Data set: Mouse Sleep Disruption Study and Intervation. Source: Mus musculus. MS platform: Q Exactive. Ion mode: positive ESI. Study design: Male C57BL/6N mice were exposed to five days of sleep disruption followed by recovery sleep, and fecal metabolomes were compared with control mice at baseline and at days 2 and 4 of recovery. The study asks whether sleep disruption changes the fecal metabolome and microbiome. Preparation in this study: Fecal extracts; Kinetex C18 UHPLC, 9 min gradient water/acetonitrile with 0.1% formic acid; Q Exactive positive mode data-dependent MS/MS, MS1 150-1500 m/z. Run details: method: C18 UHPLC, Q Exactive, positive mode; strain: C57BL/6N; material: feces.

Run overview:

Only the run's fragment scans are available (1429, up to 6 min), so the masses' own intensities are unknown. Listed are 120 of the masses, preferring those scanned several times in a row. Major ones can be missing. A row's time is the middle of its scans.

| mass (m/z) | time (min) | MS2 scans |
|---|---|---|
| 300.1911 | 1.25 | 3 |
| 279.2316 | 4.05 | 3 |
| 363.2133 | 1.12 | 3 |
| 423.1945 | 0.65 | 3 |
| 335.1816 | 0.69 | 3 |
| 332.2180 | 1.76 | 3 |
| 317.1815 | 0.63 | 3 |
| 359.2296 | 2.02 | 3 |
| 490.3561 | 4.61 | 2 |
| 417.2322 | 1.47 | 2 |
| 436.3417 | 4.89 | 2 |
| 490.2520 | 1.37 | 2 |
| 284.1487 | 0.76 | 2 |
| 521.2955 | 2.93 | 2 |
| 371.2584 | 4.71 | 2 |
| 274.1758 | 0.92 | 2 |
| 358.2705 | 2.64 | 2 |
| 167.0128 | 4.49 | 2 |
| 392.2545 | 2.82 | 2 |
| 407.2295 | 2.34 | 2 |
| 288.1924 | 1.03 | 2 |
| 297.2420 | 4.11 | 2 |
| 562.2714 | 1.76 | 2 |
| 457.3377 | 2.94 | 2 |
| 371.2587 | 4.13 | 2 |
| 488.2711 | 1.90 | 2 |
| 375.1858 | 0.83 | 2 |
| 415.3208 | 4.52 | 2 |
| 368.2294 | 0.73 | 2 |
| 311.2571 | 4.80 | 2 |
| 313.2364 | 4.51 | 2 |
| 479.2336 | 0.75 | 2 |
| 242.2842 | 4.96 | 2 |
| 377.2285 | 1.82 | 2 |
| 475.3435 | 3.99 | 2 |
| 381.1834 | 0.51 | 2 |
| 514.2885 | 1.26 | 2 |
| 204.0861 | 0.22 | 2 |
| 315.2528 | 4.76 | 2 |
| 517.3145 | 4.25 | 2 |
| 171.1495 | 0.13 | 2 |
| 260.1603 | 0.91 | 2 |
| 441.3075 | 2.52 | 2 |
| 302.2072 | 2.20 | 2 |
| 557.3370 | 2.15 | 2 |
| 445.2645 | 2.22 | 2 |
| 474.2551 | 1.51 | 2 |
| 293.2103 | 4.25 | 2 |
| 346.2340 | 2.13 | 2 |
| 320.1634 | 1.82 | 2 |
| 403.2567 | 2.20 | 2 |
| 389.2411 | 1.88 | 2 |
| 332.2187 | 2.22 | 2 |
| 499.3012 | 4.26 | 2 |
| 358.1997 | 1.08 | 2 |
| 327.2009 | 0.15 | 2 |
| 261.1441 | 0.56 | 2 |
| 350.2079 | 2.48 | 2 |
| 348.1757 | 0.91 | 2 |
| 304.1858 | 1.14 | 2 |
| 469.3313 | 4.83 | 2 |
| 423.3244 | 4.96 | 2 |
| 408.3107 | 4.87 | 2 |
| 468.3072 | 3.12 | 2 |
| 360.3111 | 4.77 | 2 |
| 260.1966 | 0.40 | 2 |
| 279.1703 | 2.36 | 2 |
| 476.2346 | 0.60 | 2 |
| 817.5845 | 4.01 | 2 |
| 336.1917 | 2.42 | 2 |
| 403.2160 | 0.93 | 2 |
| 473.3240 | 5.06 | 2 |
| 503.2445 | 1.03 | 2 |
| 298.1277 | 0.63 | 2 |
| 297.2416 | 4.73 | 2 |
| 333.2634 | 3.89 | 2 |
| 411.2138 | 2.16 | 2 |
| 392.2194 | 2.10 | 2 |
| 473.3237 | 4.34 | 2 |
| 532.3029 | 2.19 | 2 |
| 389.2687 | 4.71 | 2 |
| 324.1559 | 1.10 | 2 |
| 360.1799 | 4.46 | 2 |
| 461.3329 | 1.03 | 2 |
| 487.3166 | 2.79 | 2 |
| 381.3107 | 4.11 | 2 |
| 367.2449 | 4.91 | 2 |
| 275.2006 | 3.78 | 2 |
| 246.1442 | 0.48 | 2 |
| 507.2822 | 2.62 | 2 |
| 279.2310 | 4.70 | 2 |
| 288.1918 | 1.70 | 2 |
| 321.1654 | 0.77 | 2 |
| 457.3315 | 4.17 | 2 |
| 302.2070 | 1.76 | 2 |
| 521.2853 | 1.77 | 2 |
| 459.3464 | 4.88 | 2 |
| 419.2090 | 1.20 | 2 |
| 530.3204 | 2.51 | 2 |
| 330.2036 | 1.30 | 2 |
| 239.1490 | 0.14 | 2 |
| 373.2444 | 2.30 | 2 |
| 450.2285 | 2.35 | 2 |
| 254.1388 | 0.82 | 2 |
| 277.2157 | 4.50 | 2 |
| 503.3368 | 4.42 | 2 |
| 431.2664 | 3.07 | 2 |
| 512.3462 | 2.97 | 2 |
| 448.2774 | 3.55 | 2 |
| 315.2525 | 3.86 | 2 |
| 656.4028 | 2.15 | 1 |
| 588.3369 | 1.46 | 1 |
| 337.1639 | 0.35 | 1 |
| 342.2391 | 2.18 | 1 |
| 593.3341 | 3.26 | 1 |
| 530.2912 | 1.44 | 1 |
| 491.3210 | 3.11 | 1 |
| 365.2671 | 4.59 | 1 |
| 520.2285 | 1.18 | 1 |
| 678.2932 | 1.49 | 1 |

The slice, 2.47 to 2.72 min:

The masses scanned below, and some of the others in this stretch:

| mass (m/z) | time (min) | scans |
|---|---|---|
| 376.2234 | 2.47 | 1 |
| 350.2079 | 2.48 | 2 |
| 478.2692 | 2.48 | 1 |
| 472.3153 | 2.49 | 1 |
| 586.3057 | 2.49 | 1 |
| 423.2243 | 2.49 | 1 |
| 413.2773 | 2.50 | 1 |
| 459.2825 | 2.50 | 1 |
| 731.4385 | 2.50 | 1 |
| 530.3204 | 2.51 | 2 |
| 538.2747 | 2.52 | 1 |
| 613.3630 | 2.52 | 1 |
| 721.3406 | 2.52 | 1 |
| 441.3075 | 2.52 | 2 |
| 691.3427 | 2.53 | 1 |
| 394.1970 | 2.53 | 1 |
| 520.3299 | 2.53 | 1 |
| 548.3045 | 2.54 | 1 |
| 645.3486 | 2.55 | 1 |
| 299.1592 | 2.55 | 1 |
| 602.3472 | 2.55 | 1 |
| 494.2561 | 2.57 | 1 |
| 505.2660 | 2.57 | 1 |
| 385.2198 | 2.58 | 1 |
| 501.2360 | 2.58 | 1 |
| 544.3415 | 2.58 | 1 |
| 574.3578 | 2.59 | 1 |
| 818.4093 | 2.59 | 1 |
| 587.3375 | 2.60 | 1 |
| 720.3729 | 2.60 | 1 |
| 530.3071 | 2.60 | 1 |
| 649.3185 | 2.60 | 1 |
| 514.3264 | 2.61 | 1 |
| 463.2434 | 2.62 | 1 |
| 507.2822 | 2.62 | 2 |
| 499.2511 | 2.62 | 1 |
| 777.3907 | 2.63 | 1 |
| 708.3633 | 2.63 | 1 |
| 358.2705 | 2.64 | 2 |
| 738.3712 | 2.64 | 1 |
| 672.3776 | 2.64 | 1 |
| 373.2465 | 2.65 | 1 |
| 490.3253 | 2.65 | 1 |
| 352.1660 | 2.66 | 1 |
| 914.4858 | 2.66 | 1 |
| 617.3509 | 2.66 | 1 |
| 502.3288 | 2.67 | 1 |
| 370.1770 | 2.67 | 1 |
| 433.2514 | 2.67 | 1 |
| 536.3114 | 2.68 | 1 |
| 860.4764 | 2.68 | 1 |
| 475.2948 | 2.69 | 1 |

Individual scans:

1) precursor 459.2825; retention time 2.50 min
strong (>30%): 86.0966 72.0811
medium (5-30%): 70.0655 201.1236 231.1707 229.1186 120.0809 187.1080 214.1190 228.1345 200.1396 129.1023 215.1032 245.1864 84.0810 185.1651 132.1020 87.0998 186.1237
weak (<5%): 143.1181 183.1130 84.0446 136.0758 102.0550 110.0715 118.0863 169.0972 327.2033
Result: Ion formula probably C21H39N4O7+. Estimated probability 0.70.
Peaks: 245.1864 C12H25N2O3+; 231.1707 C11H23N2O3+; 229.1186 C10H17N2O4+; 228.1345 C10H18N3O3+; 215.1032 C9H15N2O4+; 214.1190 C9H16N3O3+; 201.1236 C9H17N2O3+; 200.1396 C9H18N3O2+; 187.1080 C8H15N2O3+; 186.1237 C8H16N3O2+; 185.1651 C10H21N2O+; 183.1130 C9H15N2O2+; 143.1181 C7H15N2O+; 132.1020 C6H14NO2+; 86.0966 C5H12N+; 84.0810 C5H10N+; 72.0811 C4H10N+; 70.0655 C4H8N+

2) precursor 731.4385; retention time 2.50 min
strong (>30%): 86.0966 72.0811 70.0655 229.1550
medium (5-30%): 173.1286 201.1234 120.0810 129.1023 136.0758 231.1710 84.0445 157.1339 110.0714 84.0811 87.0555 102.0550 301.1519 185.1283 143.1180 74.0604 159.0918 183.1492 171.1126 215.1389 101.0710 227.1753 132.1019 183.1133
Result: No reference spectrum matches. No formula scored well. Small ions: 159.0918 C10H11N2+, 157.1339 C8H17N2O+, 102.0550 C4H8NO2+, 101.0710 C4H9N2O+, 87.0555 C3H7N2O+, 86.0966 C5H12N+, 84.0811 C5H10N+, 84.0445 C4H6NO+, 74.0604 C3H8NO+, 72.0811 C4H10N+, 70.0655 C4H8N+. Possible markers: 70.0655 (proline immonium).

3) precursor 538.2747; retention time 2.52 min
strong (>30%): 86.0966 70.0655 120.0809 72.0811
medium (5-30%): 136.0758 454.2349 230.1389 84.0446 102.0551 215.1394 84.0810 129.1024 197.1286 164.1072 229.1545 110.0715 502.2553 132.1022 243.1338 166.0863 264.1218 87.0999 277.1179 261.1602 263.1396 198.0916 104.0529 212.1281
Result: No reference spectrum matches. No formula scored well. Small ions: 132.1022 C6H14NO2+, 102.0551 C4H8NO2+, 86.0966 C5H12N+, 84.0810 C5H10N+, 84.0446 C4H6NO+, 72.0811 C4H10N+, 70.0655 C4H8N+. Possible markers: 86.0966 (leucine or isoleucine immonium), 84.0446 (glutamate or glutamine fragment), 70.0655 (proline immonium).

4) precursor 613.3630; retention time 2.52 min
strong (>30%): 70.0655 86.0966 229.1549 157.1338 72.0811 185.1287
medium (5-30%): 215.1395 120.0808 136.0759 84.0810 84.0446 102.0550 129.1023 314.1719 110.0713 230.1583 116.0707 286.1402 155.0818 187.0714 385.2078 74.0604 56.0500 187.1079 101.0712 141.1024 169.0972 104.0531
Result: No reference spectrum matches. No formula scored well. Small ions: 157.1338 C8H17N2O+, 155.0818 C7H11N2O2+, 136.0759 C8H10NO+, 116.0707 C5H10NO2+, 102.0550 C4H8NO2+, 101.0712 C4H9N2O+, 86.0966 C5H12N+, 84.0810 C5H10N+, 84.0446 C4H6NO+, 74.0604 C3H8NO+, 72.0811 C4H10N+, 70.0655 C4H8N+, 56.0500 C3H6N+. Possible markers: 136.0759 (tyrosine immonium), 86.0966 (leucine or isoleucine immonium), 70.0655 (proline immonium).

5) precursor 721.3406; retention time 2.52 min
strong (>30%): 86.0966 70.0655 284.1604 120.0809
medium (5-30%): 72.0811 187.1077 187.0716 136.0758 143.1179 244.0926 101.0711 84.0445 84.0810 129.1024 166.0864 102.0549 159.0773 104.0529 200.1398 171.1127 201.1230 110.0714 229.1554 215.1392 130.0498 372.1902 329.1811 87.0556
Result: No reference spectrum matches. No formula scored well. Small ions: 130.0498 C5H8NO3+, 102.0549 C4H8NO2+, 101.0711 C4H9N2O+, 87.0556 C3H7N2O+, 86.0966 C5H12N+, 84.0810 C5H10N+, 84.0445 C4H6NO+, 72.0811 C4H10N+, 70.0655 C4H8N+. Possible markers: 86.0966 (leucine or isoleucine immonium), 70.0655 (proline immonium).

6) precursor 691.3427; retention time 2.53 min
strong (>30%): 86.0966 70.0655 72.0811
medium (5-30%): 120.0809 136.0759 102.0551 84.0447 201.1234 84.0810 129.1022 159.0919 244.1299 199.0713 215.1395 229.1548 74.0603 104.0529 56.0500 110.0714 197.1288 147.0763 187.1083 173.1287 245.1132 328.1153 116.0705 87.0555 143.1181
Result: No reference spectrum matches. No formula scored well. Small ions: 159.0919 C10H11N2+, 147.0763 C5H11N2O3+, 116.0705 C5H10NO2+, 102.0551 C4H8NO2+, 87.0555 C3H7N2O+, 86.0966 C5H12N+, 84.0810 C5H10N+, 84.0447 C4H6NO+, 74.0603 C3H8NO+, 72.0811 C4H10N+, 70.0655 C4H8N+, 56.0500 C3H6N+. Possible markers: 86.0966 (leucine or isoleucine immonium), 84.0447 (glutamate or glutamine fragment), 70.0655 (proline immonium).

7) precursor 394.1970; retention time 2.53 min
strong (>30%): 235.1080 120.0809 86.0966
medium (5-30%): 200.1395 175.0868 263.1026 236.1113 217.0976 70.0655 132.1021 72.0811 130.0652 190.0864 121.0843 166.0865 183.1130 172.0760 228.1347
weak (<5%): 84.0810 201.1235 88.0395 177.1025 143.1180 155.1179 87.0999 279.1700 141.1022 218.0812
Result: Ion C19H28N3O6+, likely [M+H]+ of C19H27N3O6; structure open. Estimated probability 0.96.
Peaks: 263.1026 C13H15N2O4+; 235.1080 C12H15N2O3+; 228.1347 C10H18N3O3+; 217.0976 C12H13N2O2+; 201.1235 C9H17N2O3+; 200.1395 C9H18N3O2+; 190.0864 C11H12NO2+; 183.1130 C9H15N2O2+; 177.1025 C10H13N2O+; 175.0868 C10H11N2O+; 172.0760 C11H10NO+; 166.0865 C9H12NO2+; 155.1179 C8H15N2O+; 143.1180 C7H15N2O+; 132.1021 C6H14NO2+; 130.0652 C9H8N+; 88.0395 C3H6NO2+; 86.0966 C5H12N+; 84.0810 C5H10N+; 72.0811 C4H10N+; 70.0655 C4H8N+

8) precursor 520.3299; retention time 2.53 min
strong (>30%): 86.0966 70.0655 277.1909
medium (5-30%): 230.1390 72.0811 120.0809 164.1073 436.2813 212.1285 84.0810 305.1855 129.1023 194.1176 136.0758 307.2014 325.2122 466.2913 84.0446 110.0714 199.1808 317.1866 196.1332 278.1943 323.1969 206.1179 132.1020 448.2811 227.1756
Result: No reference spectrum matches. No formula scored well. Small ions: 164.1073 C10H14NO+, 86.0966 C5H12N+, 84.0810 C5H10N+, 84.0446 C4H6NO+, 72.0811 C4H10N+, 70.0655 C4H8N+. Possible markers: 86.0966 (leucine or isoleucine immonium), 84.0810 (lysine or pipecolate immonium), 70.0655 (proline immonium).

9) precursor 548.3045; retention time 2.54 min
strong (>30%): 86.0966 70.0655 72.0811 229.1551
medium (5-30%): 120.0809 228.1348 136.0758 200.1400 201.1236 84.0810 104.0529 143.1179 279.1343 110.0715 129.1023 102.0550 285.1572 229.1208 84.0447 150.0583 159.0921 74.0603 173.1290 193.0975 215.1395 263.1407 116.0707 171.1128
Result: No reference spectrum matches. No formula scored well. Small ions: 159.0921 C10H11N2+, 116.0707 C5H10NO2+, 102.0550 C4H8NO2+, 86.0966 C5H12N+, 84.0810 C5H10N+, 84.0447 C4H6NO+, 74.0603 C3H8NO+, 72.0811 C4H10N+, 70.0655 C4H8N+. Possible markers: 86.0966 (leucine or isoleucine immonium), 70.0655 (proline immonium).

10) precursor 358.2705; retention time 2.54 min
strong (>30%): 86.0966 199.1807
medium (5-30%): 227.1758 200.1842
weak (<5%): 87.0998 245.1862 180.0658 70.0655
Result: Ion C18H36N3O4+, likely [M+H]+ of C18H35N3O4; structure open. Estimated probability 0.99.
Peaks: 245.1862 C12H25N2O3+; 227.1758 C12H23N2O2+; 199.1807 C11H23N2O+; 180.0658 C9H10NO3+; 86.0966 C5H12N+
Possible structures for C18H35N3O4 [M+H]+ (probability): Leu-leu-leu, CC(C)CC(N)C(=O)NC(CC(C)C)C(=O)NC(CC(C)C)C(=O)O 15%; Ile-Ile-Ile, CCC(C)C(N)C(=O)NC(C(=O)NC(C(=O)O)C(C)CC)C(C)CC 4%; not listed 81%

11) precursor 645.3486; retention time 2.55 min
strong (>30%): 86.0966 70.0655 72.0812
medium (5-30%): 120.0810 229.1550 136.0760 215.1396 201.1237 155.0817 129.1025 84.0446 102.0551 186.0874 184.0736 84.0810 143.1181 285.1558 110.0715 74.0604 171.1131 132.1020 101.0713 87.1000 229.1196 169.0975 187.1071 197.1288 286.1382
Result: Ion formula probably C28H49N6O11+. This scan alone may not settle the call. Estimated probability 0.58.
Peaks: 229.1550 C11H21N2O3+; 215.1396 C10H19N2O3+; 201.1237 C9H17N2O3+; 197.1288 C10H17N2O2+; 187.1071 C8H15N2O3+; 186.0874 C7H12N3O3+; 171.1131 C8H15N2O2+; 169.0975 C8H13N2O2+; 155.0817 C7H11N2O2+; 143.1181 C7H15N2O+; 136.0760 C8H10NO+; 132.1020 C6H14NO2+; 110.0715 C5H8N3+; 102.0551 C4H8NO2+; 101.0713 C4H9N2O+; 86.0966 C5H12N+; 84.0810 C5H10N+; 84.0446 C4H6NO+; 74.0604 C3H8NO+; 72.0812 C4H10N+; 70.0655 C4H8N+

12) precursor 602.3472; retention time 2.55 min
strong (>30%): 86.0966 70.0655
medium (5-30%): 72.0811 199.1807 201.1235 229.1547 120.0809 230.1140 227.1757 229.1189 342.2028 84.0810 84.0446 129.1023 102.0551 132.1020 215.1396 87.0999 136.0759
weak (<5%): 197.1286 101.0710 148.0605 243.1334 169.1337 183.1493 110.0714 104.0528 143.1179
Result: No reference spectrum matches. No formula scored well. Small ions: 102.0551 C4H8NO2+, 86.0966 C5H12N+, 84.0810 C5H10N+, 84.0446 C4H6NO+, 72.0811 C4H10N+, 70.0655 C4H8N+. Possible markers: 86.0966 (leucine or isoleucine immonium), 70.0655 (proline immonium).

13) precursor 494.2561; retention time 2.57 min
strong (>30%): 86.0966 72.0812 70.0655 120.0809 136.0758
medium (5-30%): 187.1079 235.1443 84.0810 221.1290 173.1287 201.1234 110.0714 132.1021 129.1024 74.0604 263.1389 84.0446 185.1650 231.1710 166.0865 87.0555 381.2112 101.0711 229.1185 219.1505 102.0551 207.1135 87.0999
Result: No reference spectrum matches. No formula scored well. Small ions: 102.0551 C4H8NO2+, 101.0711 C4H9N2O+, 87.0555 C3H7N2O+, 86.0966 C5H12N+, 84.0810 C5H10N+, 84.0446 C4H6NO+, 74.0604 C3H8NO+, 72.0812 C4H10N+, 70.0655 C4H8N+. Possible markers: 86.0966 (leucine or isoleucine immonium), 70.0655 (proline immonium).

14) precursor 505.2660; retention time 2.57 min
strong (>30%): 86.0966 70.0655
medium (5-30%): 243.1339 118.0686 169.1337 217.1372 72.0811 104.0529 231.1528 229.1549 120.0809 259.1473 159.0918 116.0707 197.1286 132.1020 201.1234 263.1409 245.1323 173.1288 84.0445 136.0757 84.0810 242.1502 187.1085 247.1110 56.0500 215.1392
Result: Ion formula probably C22H41N4O7S+. Estimated probability 0.59.
Peaks: 243.1339 C11H19N2O4+; 242.1502 C11H20N3O3+; 231.1528 C11H23N2OS+; 229.1549 C11H21N2O3+; 217.1372 C10H21N2OS+; 215.1392 C10H19N2O3+; 201.1234 C9H17N2O3+; 197.1286 C10H17N2O2+; 187.1085 C8H15N2O3+; 173.1288 C8H17N2O2+; 169.1337 C9H17N2O+; 159.0918 C10H11N2+; 136.0757 C8H10NO+; 132.1020 C6H14NO2+; 118.0686 C5H12NS+; 116.0707 C5H10NO2+; 104.0529 C4H10NS+; 86.0966 C5H12N+; 84.0810 C5H10N+; 84.0445 C4H6NO+; 72.0811 C4H10N+; 70.0655 C4H8N+; 56.0500 C3H6N+

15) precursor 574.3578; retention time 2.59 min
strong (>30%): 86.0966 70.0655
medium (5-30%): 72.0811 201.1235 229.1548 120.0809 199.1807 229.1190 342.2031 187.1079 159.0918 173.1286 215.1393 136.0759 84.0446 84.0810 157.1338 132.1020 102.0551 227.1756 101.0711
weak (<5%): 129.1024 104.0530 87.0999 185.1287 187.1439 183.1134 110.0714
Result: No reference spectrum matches. No formula scored well. Small ions: 159.0918 C10H11N2+, 157.1338 C8H17N2O+, 102.0551 C4H8NO2+, 101.0711 C4H9N2O+, 86.0966 C5H12N+, 84.0810 C5H10N+, 84.0446 C4H6NO+, 72.0811 C4H10N+, 70.0655 C4H8N+. Possible markers: 86.0966 (leucine or isoleucine immonium), 70.0655 (proline immonium).

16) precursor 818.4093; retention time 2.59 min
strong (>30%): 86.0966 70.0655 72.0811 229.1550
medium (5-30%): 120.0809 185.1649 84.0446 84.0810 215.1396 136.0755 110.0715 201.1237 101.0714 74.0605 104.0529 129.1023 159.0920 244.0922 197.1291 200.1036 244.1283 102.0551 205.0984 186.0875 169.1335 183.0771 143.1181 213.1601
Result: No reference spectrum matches. No formula scored well. Small ions: 159.0920 C10H11N2+, 143.1181 C7H15N2O+, 102.0551 C4H8NO2+, 101.0714 C4H9N2O+, 86.0966 C5H12N+, 84.0810 C5H10N+, 84.0446 C4H6NO+, 74.0605 C3H8NO+, 72.0811 C4H10N+, 70.0655 C4H8N+. Possible markers: 86.0966 (leucine or isoleucine immonium), 84.0446 (glutamate or glutamine fragment), 70.0655 (proline immonium).

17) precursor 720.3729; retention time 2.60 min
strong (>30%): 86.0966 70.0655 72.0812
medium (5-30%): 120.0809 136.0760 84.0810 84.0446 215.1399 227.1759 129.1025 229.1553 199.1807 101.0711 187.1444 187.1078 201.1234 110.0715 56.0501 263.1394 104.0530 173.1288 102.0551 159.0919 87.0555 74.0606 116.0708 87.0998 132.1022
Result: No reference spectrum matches. No formula scored well. Small ions: 159.0919 C10H11N2+, 136.0760 C8H10NO+, 132.1022 C6H14NO2+, 116.0708 C5H10NO2+, 102.0551 C4H8NO2+, 101.0711 C4H9N2O+, 87.0555 C3H7N2O+, 86.0966 C5H12N+, 84.0810 C5H10N+, 84.0446 C4H6NO+, 74.0606 C3H8NO+, 72.0812 C4H10N+, 70.0655 C4H8N+, 56.0501 C3H6N+. Possible markers: 136.0760 (tyrosine immonium), 86.0966 (leucine or isoleucine immonium), 70.0655 (proline immonium).

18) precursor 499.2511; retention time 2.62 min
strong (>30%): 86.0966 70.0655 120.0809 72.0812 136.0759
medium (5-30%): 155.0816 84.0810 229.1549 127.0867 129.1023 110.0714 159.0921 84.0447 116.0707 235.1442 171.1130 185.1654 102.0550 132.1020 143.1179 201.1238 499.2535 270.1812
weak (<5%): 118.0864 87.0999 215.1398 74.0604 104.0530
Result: Ion formula probably C24H36N4NaO6+. This ion alone may not settle the call. Estimated probability 0.52.
Peaks: 499.2535 C24H36N4NaO6+ precursor; 270.1812 C13H24N3O3+; 235.1442 C13H19N2O2+; 229.1549 C11H21N2O3+; 201.1238 C9H17N2O3+; 185.1654 C10H21N2O+; 171.1130 C8H15N2O2+; 159.0921 C10H11N2+; 155.0816 C7H11N2O2+; 143.1179 C7H15N2O+; 136.0759 C8H10NO+; 132.1020 C6H14NO2+; 127.0867 C6H11N2O+; 118.0864 C5H12NO2+; 116.0707 C5H10NO2+; 110.0714 C5H8N3+; 102.0550 C4H8NO2+; 86.0966 C5H12N+; 84.0810 C5H10N+; 84.0447 C4H6NO+; 74.0604 C3H8NO+; 72.0812 C4H10N+; 70.0655 C4H8N+

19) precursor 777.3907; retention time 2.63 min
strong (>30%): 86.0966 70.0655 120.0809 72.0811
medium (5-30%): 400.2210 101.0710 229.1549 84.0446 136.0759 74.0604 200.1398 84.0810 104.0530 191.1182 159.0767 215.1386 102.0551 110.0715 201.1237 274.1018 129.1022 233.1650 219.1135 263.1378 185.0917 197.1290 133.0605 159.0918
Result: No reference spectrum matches. No formula scored well. Small ions: 159.0918 C10H11N2+, 159.0767 C6H11N2O3+, 136.0759 C8H10NO+, 102.0551 C4H8NO2+, 101.0710 C4H9N2O+, 86.0966 C5H12N+, 84.0810 C5H10N+, 84.0446 C4H6NO+, 74.0604 C3H8NO+, 72.0811 C4H10N+, 70.0655 C4H8N+. Possible markers: 136.0759 (tyrosine immonium), 86.0966 (leucine or isoleucine immonium), 84.0446 (glutamate or glutamine fragment).

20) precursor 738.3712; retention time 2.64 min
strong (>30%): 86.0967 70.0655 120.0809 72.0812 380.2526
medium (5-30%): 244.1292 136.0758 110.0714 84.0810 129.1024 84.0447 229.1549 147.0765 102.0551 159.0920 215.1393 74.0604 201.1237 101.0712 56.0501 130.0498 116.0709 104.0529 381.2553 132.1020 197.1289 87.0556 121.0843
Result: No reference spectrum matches. No formula scored well. Small ions: 159.0920 C10H11N2+, 147.0765 C5H11N2O3+, 130.0498 C5H8NO3+, 116.0709 C5H10NO2+, 102.0551 C4H8NO2+, 101.0712 C4H9N2O+, 87.0556 C3H7N2O+, 86.0967 C5H12N+, 84.0810 C5H10N+, 84.0447 C4H6NO+, 74.0604 C3H8NO+, 72.0812 C4H10N+, 70.0655 C4H8N+, 56.0501 C3H6N+. Possible markers: 86.0967 (leucine or isoleucine immonium), 84.0810 (lysine or pipecolate immonium), 70.0655 (proline immonium).

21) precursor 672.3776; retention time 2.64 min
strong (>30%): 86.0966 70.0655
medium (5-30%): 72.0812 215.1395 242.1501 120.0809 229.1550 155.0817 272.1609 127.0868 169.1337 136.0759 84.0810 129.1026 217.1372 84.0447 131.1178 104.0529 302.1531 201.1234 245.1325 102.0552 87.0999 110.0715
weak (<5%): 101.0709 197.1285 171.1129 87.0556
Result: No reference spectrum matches. No formula scored well. Small ions: 136.0759 C8H10NO+, 127.0868 C6H11N2O+, 102.0552 C4H8NO2+, 86.0966 C5H12N+, 84.0810 C5H10N+, 84.0447 C4H6NO+, 72.0812 C4H10N+, 70.0655 C4H8N+. Possible markers: 86.0966 (leucine or isoleucine immonium), 70.0655 (proline immonium).

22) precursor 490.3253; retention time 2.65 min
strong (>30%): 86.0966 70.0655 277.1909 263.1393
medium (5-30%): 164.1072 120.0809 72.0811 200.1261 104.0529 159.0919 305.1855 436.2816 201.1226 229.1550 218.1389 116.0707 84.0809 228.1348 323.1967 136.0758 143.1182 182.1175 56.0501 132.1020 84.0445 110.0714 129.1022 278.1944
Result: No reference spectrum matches. No formula scored well. Small ions: 159.0919 C10H11N2+, 143.1182 C7H15N2O+, 116.0707 C5H10NO2+, 86.0966 C5H12N+, 84.0809 C5H10N+, 84.0445 C4H6NO+, 72.0811 C4H10N+, 70.0655 C4H8N+, 56.0501 C3H6N+. Possible markers: 159.0919 (tryptophan immonium), 86.0966 (leucine or isoleucine immonium), 70.0655 (proline immonium).

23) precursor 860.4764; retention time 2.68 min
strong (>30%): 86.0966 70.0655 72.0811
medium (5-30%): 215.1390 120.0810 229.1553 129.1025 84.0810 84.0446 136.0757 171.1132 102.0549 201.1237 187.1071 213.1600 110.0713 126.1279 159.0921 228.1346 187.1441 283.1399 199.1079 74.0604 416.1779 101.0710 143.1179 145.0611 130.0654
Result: Ion formula probably C40H63N10O11+. What was isolated is the M+1 isotope of that ion. Estimated probability 0.51.

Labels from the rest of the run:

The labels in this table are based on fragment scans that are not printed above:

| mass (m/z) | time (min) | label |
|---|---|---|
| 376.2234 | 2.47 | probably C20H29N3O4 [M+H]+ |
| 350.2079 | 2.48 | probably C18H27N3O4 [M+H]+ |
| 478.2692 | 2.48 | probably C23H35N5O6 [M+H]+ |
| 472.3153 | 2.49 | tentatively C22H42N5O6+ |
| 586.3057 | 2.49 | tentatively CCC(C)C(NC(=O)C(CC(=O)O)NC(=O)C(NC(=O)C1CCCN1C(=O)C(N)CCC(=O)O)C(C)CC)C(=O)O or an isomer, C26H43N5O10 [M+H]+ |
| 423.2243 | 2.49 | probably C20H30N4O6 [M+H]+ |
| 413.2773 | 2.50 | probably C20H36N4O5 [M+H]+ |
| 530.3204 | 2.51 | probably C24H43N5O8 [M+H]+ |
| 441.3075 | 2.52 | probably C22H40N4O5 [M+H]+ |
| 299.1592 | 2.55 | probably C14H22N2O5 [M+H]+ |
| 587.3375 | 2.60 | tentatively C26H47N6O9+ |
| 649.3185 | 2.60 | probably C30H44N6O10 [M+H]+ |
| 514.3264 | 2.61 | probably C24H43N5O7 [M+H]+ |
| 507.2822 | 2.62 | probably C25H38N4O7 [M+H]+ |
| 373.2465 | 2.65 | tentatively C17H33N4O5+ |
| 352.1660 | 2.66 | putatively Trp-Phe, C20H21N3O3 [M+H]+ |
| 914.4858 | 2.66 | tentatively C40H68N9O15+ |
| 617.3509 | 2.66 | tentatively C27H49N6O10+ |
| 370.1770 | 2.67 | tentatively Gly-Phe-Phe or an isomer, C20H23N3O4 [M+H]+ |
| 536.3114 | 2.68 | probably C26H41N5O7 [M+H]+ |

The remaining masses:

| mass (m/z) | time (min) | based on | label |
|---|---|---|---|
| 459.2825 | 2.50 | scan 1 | tentatively C21H39N4O7+ |
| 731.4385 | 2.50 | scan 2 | not assigned |
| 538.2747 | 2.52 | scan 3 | not assigned |
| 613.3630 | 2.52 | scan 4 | not assigned |
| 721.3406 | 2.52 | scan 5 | not assigned |
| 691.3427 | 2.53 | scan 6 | not assigned |
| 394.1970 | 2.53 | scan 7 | probably C19H27N3O6 [M+H]+ |
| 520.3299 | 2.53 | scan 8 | not assigned |
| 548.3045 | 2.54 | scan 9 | not assigned |
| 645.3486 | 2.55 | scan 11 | tentatively C28H49N6O11+ |
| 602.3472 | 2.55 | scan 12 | not assigned |
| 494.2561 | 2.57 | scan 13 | not assigned |
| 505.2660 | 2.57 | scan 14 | tentatively C22H41N4O7S+ |
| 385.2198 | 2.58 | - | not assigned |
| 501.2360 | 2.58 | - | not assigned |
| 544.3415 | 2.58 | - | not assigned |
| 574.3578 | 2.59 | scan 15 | not assigned |
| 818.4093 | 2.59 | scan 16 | not assigned |
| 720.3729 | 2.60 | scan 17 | not assigned |
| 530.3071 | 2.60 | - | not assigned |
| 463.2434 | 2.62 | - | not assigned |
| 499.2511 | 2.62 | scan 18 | tentatively C24H36N4NaO6+ |
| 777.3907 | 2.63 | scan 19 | not assigned |
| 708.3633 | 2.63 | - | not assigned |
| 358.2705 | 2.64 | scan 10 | probably C18H35N3O4 [M+H]+ |
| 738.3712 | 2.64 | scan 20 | not assigned |
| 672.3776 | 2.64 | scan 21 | not assigned |
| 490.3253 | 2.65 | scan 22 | not assigned |
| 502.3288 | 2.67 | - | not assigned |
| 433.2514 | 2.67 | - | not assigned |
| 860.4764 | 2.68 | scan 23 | perhaps an isotope peak of C40H63N10O11+ |
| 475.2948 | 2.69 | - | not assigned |